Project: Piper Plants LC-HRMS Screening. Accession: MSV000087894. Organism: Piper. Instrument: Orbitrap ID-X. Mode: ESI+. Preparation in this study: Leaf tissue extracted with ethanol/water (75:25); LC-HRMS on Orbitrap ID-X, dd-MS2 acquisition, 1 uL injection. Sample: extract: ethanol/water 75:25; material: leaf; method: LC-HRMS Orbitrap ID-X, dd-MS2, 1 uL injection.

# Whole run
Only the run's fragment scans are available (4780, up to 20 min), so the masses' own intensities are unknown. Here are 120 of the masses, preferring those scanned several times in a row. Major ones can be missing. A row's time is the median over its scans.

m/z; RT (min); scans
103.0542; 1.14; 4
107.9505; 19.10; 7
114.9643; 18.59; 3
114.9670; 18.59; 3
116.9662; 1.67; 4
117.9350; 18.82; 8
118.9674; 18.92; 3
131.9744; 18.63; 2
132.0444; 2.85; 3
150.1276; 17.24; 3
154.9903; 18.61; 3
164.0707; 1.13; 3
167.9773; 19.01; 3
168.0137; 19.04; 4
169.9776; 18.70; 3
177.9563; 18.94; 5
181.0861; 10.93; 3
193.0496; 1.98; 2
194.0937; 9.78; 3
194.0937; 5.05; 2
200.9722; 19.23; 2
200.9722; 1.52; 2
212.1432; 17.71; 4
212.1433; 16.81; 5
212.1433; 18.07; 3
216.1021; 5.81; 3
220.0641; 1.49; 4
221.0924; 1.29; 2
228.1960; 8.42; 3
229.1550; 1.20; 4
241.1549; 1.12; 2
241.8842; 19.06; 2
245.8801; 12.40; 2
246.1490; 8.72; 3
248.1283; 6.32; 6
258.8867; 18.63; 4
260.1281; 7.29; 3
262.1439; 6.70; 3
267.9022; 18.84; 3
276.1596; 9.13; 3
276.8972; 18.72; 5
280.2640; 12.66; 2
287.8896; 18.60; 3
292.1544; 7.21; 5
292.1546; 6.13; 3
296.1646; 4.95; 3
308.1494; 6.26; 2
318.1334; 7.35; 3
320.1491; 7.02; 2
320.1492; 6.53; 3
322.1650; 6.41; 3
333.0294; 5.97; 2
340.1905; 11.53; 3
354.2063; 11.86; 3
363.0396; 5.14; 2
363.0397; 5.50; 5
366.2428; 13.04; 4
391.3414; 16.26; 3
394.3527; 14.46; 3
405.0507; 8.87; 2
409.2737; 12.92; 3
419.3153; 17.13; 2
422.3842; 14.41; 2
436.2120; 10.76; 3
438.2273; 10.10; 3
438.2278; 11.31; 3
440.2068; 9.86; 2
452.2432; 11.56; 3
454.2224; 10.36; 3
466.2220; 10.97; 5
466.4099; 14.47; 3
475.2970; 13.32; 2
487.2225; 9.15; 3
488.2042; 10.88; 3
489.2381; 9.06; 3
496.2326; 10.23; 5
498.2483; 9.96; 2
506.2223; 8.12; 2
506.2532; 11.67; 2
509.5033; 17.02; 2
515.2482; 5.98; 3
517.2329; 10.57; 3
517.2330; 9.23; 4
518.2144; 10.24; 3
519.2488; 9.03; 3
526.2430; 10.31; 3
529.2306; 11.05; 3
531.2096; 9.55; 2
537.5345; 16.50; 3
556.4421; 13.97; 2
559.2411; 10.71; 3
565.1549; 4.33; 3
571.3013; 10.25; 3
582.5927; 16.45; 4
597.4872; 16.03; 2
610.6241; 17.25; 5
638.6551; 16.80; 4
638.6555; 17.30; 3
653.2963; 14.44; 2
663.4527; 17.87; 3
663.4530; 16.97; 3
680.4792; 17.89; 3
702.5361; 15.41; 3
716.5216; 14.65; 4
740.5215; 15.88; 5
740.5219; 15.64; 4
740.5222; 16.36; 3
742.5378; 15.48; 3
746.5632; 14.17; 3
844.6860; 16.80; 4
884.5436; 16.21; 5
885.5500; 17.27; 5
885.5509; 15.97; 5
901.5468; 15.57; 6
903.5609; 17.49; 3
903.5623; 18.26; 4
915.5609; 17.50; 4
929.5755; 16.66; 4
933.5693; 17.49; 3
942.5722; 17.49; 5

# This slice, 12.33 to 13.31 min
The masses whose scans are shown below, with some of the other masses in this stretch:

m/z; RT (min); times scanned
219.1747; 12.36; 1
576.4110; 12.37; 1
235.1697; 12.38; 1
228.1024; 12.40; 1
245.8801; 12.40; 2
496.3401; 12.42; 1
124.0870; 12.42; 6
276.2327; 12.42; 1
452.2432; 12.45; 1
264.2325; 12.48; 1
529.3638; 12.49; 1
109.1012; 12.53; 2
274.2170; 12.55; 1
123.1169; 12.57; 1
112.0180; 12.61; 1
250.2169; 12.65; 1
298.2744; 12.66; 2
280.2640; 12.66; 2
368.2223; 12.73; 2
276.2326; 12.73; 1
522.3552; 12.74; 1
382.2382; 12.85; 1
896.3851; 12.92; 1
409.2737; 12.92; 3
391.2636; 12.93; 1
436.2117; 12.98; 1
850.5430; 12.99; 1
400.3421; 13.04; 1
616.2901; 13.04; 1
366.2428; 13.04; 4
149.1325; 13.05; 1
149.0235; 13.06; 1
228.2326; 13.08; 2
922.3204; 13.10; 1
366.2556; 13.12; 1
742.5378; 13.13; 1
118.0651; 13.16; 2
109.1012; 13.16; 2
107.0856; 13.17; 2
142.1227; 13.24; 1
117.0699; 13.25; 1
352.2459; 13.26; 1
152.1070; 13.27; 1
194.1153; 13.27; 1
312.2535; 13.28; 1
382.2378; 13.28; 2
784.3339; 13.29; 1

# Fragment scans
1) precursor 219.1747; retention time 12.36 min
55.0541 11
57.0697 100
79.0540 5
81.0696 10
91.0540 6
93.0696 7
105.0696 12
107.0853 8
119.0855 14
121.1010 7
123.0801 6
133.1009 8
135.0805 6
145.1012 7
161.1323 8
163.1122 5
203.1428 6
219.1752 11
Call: Tentatively 3,5-Di-tert-butyl-4-hydroxybenzyl alcohol, CC(C)(C)c1cc(CO)cc(C(C)(C)C)c1O (C15H24O2, [M+H-H2O]+). Estimated probability 0.52.
Peaks: 55.0541: C4H7+; 57.0697: C4H9+; 79.0540: C6H7+; 81.0696: C6H9+; 91.0540: C7H7+; 93.0696: C7H9+; 105.0696: C8H9+; 107.0853: C8H11+; 119.0855: C9H11+; 121.1010: C9H13+; 123.0801: C8H11O+; 133.1009: C10H13+; 135.0805: C9H11O+; 145.1012: C11H13+; 161.1323: C12H17+; 163.1122: C11H15O+; 203.1428: C14H19O+; 219.1752: C15H23O+ precursor
Candidates, with the chance of each: 3,5-Di-tert-butyl-4-hydroxybenzyl alcohol, CC(C)(C)c1cc(CO)cc(C(C)(C)C)c1O as [M+H-H2O]+: 52%; C=C1C=C(C(C)(C)C)C(=O)C(C(C)(C)C)=C1 as [M+H]+: 5%; other: 43%

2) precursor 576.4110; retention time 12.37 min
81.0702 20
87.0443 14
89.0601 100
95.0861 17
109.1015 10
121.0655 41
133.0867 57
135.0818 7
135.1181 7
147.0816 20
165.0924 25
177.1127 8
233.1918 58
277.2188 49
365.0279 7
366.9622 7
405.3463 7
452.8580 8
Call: By mass alone: 109.1015 C8H13+, 89.0601 C4H9O2+, 87.0443 C4H7O2+, 81.0702 C6H9+. Possible markers: 89.0601 (polyethylene glycol unit). Formula: undetermined. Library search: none.

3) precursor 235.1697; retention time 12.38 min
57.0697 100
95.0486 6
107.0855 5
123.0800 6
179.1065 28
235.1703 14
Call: Tentatively 3,5-Ditert-butyl-4-hydroxybenzaldehyde, CC(C)(C)c1cc(C=O)cc(C(C)(C)C)c1O or a related isomer (C15H22O2, [M+H]+). Estimated probability 0.68.
Peaks: 57.0697: C4H9+; 95.0486: C6H7O+; 107.0855: C8H11+; 123.0800: C8H11O+; 179.1065: C11H15O2+; 235.1703: C15H23O2+ precursor
Candidates for C15H22O2 [M+H]+, with the chance of each: 3,5-Ditert-butyl-4-hydroxybenzaldehyde, CC(C)(C)c1cc(C=O)cc(C(C)(C)C)c1O: 41%; 3,5-Di-tert-butylsalicylaldehyde, CC(C)(C)c1cc(C=O)c(O)c(C(C)(C)C)c1: 6%; other: 53%

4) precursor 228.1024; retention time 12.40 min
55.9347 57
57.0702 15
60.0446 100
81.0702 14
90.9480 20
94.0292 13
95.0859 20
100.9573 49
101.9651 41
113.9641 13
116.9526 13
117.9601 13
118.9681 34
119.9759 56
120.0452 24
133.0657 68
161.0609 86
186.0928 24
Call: By mass alone: 95.0859 C7H11+, 81.0702 C6H9+, 60.0446 C2H6NO+, 57.0702 C4H9+. Formula: undetermined. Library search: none.

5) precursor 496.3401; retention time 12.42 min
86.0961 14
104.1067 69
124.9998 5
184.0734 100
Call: Fragments are those of a lysophosphatidylcholine. Mass fits LPC 16:0, C24H50NO7P, as [M+H]+.
Peaks: 86.0961: C5H12N+; 104.1067: C5H14NO+; 124.9998: C2H6O4P+; 184.0734: C5H15NO4P+

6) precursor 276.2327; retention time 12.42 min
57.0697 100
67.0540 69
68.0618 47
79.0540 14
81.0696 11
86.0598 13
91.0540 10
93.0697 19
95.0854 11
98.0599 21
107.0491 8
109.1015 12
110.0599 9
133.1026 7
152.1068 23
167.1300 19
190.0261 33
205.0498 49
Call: Best ion formula, uncertain: C18H30NO+. This scan alone may not settle the call. Estimated probability 0.78.
Peaks: 57.0697: C4H9+; 67.0540: C5H7+; 79.0540: C6H7+; 81.0696: C6H9+; 86.0598: C4H8NO+; 91.0540: C7H7+; 93.0697: C7H9+; 95.0854: C7H11+; 98.0599: C5H8NO+; 107.0491: C7H7O+; 109.1015: C8H13+; 110.0599: C6H8NO+; 152.1068: C9H14NO+

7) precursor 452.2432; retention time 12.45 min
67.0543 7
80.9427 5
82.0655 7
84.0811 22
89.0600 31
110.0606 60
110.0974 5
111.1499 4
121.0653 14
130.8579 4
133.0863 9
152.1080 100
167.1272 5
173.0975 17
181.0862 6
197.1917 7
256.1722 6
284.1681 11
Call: By mass alone: 89.0600 C4H9O2+, 84.0811 C5H10N+, 82.0655 C5H8N+, 67.0543 C5H7+. Possible markers: 89.0600 (polyethylene glycol unit), 84.0811 (lysine or pipecolate immonium). Formula: undetermined. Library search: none.

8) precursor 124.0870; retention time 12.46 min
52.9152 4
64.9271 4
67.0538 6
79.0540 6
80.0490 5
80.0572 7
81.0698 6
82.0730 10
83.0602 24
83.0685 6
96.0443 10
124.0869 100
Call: Ion formula C6H10N3+; adduct and structure open.

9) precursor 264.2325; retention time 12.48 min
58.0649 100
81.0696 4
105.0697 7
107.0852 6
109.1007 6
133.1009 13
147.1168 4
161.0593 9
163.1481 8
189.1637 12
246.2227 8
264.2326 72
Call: Ion formula C17H30NO+; adduct and structure open. Estimated probability 1.00.
Peaks: 58.0649: C3H8N+; 81.0696: C6H9+; 105.0697: C8H9+; 107.0852: C8H11+; 109.1007: C8H13+; 133.1009: C10H13+; 147.1168: C11H15+; 163.1481: C12H19+; 189.1637: C14H21+; 264.2326: C17H30NO+ precursor

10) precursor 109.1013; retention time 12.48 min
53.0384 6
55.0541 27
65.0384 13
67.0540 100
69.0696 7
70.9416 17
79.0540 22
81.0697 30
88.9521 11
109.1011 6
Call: Ion formula C8H13+; adduct and structure open. Estimated probability 1.00.
Peaks: 53.0384: C4H5+; 55.0541: C4H7+; 65.0384: C5H5+; 67.0540: C5H7+; 69.0696: C5H9+; 79.0540: C6H7+; 81.0697: C6H9+; 109.1011: C8H13+ precursor

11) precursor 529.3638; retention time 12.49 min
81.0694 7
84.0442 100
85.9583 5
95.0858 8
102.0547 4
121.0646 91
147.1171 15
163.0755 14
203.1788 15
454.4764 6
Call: Ranked ion formulas (unconfirmed): C31H49N2O5+, score 0.77. Under C31H49N2O5+: fragments: 203.1788 C15H23+, 163.0755 C10H11O2+, 147.1171 C11H15+, 121.0646 C8H9O+, 102.0547 C4H8NO2+, 95.0858 C7H11+, 84.0442 C4H6NO+, 81.0694 C6H9+. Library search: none.

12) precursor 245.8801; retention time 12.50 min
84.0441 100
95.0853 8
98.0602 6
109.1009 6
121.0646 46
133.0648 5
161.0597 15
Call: Formula: undetermined. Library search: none.

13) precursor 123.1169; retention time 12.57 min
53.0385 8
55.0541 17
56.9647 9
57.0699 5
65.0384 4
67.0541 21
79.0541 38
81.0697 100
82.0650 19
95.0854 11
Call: Ion formula C9H15+; adduct and structure open. Estimated probability 1.00.
Peaks: 53.0385: C4H5+; 55.0541: C4H7+; 57.0699: C4H9+; 65.0384: C5H5+; 67.0541: C5H7+; 79.0541: C6H7+; 81.0697: C6H9+; 95.0854: C7H11+

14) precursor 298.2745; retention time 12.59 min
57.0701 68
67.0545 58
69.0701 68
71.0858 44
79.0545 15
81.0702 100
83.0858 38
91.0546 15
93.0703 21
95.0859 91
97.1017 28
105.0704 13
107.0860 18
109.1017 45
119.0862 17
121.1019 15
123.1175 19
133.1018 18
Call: Ion formula C18H36NO2+; adduct and structure open. Estimated probability 1.00.
Peaks: 57.0701: C4H9+; 67.0545: C5H7+; 69.0701: C5H9+; 71.0858: C5H11+; 79.0545: C6H7+; 81.0702: C6H9+; 83.0858: C6H11+; 91.0546: C7H7+; 93.0703: C7H9+; 95.0859: C7H11+; 97.1017: C7H13+; 105.0704: C8H9+; 107.0860: C8H11+; 109.1017: C8H13+; 119.0862: C9H11+; 121.1019: C9H13+; 123.1175: C9H15+; 133.1018: C10H13+

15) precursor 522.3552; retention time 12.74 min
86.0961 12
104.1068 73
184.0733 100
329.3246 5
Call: [M+H]+ of LPC 18:1, C26H52NO7P (rule-based lipid annotation).
Peaks: 86.0961: C5H12N+; 104.1068: C5H14NO+; 184.0733: C5H15NO4P+

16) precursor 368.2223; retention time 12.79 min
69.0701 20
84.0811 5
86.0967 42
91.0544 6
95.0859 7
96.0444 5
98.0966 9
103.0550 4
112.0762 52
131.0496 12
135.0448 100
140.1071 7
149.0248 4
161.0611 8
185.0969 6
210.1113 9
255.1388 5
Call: Ion formula C23H30NO3+; adduct and structure open. Estimated probability 0.99.
Peaks: 69.0701: C5H9+; 84.0811: C5H10N+; 86.0967: C5H12N+; 91.0544: C7H7+; 95.0859: C7H11+; 96.0444: C5H6NO+; 98.0966: C6H12N+; 103.0550: C8H7+; 112.0762: C6H10NO+; 131.0496: C9H7O+; 135.0448: C8H7O2+; 140.1071: C8H14NO+; 210.1113: C11H16NO3+

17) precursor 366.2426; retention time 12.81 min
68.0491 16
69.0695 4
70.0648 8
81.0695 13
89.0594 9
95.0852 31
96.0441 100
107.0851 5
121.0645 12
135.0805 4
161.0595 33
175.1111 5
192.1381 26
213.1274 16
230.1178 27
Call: Best ion formula, uncertain: C24H32NO2+. Estimated probability 0.80.
Peaks: 68.0491: C4H6N+; 69.0695: C5H9+; 70.0648: C4H8N+; 81.0695: C6H9+; 95.0852: C7H11+; 96.0441: C5H6NO+; 107.0851: C8H11+; 121.0645: C8H9O+; 135.0805: C9H11O+; 161.0595: C10H9O2+; 175.1111: C12H15O+; 192.1381: C12H18NO+; 213.1274: C15H17O+; 230.1178: C14H16NO2+

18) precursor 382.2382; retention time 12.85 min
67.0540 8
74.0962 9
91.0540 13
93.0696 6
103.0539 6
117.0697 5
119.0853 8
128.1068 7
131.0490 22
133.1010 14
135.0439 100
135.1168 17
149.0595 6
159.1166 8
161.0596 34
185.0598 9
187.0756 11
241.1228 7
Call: Ion formula C24H32NO3+; adduct and structure open. Estimated probability 1.00. Likely class: Benzodioxoles.
Peaks: 67.0540: C5H7+; 74.0962: C4H12N+; 91.0540: C7H7+; 93.0696: C7H9+; 103.0539: C8H7+; 117.0697: C9H9+; 119.0853: C9H11+; 128.1068: C7H14NO+; 131.0490: C9H7O+; 133.1010: C10H13+; 135.0439: C8H7O2+; 135.1168: C10H15+; 149.0595: C9H9O2+; 159.1166: C12H15+; 161.0596: C10H9O2+; 185.0598: C12H9O2+; 187.0756: C12H11O2+; 241.1228: C16H17O2+

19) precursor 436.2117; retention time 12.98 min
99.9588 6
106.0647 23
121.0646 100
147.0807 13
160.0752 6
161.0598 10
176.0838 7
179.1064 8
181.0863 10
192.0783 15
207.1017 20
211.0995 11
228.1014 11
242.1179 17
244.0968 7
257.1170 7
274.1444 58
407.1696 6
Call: By mass alone: 121.0646 C8H9O+, 106.0647 C7H8N+. Formula: undetermined. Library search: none.

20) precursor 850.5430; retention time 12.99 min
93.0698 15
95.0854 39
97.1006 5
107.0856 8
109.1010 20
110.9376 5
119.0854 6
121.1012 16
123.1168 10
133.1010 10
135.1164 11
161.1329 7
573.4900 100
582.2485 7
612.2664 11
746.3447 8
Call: Ion formula C43H81NO13P+; adduct and structure open. Estimated probability 0.99. Likely class: Glycerophospholipids.
Peaks: 93.0698: C7H9+; 95.0854: C7H11+; 97.1006: C7H13+; 107.0856: C8H11+; 109.1010: C8H13+; 119.0854: C9H11+; 121.1012: C9H13+; 123.1168: C9H15+; 133.1010: C10H13+; 135.1164: C10H15+; 161.1329: C12H17+; 573.4900: C40H63NO+•

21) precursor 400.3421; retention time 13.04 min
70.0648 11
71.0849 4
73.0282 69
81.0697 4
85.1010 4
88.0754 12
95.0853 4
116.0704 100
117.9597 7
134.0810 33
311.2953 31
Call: Ion formula C23H46NO4+; adduct and structure open. Estimated probability 1.00.
Peaks: 70.0648: C4H8N+; 71.0849: C5H11+; 73.0282: C3H5O2+; 81.0697: C6H9+; 85.1010: C6H13+; 88.0754: C4H10NO+; 95.0853: C7H11+; 116.0704: C5H10NO2+; 134.0810: C5H12NO3+

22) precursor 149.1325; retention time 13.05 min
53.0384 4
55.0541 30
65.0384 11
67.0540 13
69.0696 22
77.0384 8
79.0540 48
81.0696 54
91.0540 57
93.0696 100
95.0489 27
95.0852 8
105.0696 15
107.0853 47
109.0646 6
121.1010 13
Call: Ion formula C11H17+; adduct and structure open. Estimated probability 1.00.
Peaks: 53.0384: C4H5+; 55.0541: C4H7+; 65.0384: C5H5+; 67.0540: C5H7+; 69.0696: C5H9+; 77.0384: C6H5+; 79.0540: C6H7+; 81.0696: C6H9+; 91.0540: C7H7+; 93.0696: C7H9+; 95.0852: C7H11+; 105.0696: C8H9+; 107.0853: C8H11+; 121.1010: C9H13+

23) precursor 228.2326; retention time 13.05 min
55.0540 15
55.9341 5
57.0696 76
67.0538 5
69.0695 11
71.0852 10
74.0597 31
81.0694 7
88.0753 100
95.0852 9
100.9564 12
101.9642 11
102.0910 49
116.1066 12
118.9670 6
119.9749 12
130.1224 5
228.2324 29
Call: Tetradecanamide, CCCCCCCCCCCCCC(N)=O or a close isomer (C14H29NO, [M+H]+). Estimated probability 0.91. Likely class: Fatty Acyls.
Peaks: 55.0540: C4H7+; 57.0696: C4H9+; 67.0538: C5H7+; 69.0695: C5H9+; 71.0852: C5H11+; 74.0597: C3H8NO+; 81.0694: C6H9+; 88.0753: C4H10NO+; 95.0852: C7H11+; 102.0910: C5H12NO+; 116.1066: C6H14NO+; 130.1224: C7H16NO+; 228.2324: C14H30NO+ precursor

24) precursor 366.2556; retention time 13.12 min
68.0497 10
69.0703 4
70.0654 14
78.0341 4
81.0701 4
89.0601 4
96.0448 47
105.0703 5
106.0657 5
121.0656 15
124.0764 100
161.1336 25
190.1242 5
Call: By mass alone: 96.0448 C5H6NO+, 70.0654 C4H8N+, 68.0497 C4H6N+. Formula: undetermined. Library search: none.

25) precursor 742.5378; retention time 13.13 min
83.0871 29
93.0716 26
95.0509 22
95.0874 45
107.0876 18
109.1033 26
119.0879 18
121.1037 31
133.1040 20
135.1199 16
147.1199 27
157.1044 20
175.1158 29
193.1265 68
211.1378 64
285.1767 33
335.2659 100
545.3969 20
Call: Ion formula C41H77NO8P+; adduct and structure open. Much of the strong signal is not assigned to this ion.

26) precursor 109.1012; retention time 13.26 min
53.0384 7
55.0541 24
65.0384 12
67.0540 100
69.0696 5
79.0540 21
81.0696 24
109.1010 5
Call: Ion formula C8H13+; adduct and structure open. Estimated probability 1.00.
Peaks: 53.0384: C4H5+; 55.0541: C4H7+; 65.0384: C5H5+; 67.0540: C5H7+; 69.0696: C5H9+; 79.0540: C6H7+; 81.0696: C6H9+; 109.1010: C8H13+ precursor

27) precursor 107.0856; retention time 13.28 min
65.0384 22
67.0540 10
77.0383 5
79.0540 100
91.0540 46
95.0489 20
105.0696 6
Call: Ion formula C8H11+; adduct and structure open. Estimated probability 1.00.
Peaks: 65.0384: C5H5+; 67.0540: C5H7+; 77.0383: C6H5+; 79.0540: C6H7+; 91.0540: C7H7+

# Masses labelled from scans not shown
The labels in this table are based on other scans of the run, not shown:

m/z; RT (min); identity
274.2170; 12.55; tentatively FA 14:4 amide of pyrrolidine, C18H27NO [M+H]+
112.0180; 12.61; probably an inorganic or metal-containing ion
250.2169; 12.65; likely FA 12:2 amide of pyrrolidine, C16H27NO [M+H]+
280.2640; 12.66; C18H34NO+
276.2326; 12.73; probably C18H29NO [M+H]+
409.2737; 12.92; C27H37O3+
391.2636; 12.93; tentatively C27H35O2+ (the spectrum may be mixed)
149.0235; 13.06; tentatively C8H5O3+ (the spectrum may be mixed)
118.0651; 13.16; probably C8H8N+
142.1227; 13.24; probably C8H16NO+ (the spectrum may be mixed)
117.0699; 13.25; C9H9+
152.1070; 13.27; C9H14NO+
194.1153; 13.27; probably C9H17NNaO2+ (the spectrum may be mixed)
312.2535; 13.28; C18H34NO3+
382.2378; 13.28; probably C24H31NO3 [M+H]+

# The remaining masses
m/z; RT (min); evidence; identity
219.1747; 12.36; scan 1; tentatively 3,5-Di-tert-butyl-4-hydroxybenzyl alcohol, C15H24O2 [M+H-H2O]+, usually a lab contaminant
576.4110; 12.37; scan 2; no label
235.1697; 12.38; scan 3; tentatively 3,5-Ditert-butyl-4-hydroxybenzaldehyde or an isomer, C15H22O2 [M+H]+, usually a lab contaminant
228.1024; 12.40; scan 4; no label
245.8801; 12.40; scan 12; no label
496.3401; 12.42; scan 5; LPC 16:0, C24H50NO7P [M+H]+
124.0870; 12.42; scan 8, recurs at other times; probably C6H10N3+ (perhaps background, or a peak's tail)
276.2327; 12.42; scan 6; tentatively C18H30NO+
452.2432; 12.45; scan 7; no label
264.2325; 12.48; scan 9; C17H30NO+
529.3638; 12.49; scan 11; no label
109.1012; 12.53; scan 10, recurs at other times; C8H13+ (perhaps background, or a peak's tail)
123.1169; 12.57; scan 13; C9H15+
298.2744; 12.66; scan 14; C18H36NO2+
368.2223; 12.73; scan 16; C23H30NO3+
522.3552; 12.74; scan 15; LPC 18:1, C26H52NO7P [M+H]+
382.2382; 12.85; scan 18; C24H32NO3+
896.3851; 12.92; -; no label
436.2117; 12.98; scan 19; no label
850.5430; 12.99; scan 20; C43H81NO13P+
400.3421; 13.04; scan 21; C23H46NO4+
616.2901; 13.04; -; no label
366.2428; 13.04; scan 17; tentatively C24H32NO2+
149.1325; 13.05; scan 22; C11H17+
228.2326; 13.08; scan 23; Tetradecanamide or an isomer, C14H29NO [M+H]+, usually a lab contaminant
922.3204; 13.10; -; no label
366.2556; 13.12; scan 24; no label
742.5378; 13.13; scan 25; probably C41H77NO8P+ (the spectrum may be mixed)
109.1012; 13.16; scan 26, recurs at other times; C8H13+ (perhaps background, or a peak's tail)
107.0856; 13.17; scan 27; C8H11+
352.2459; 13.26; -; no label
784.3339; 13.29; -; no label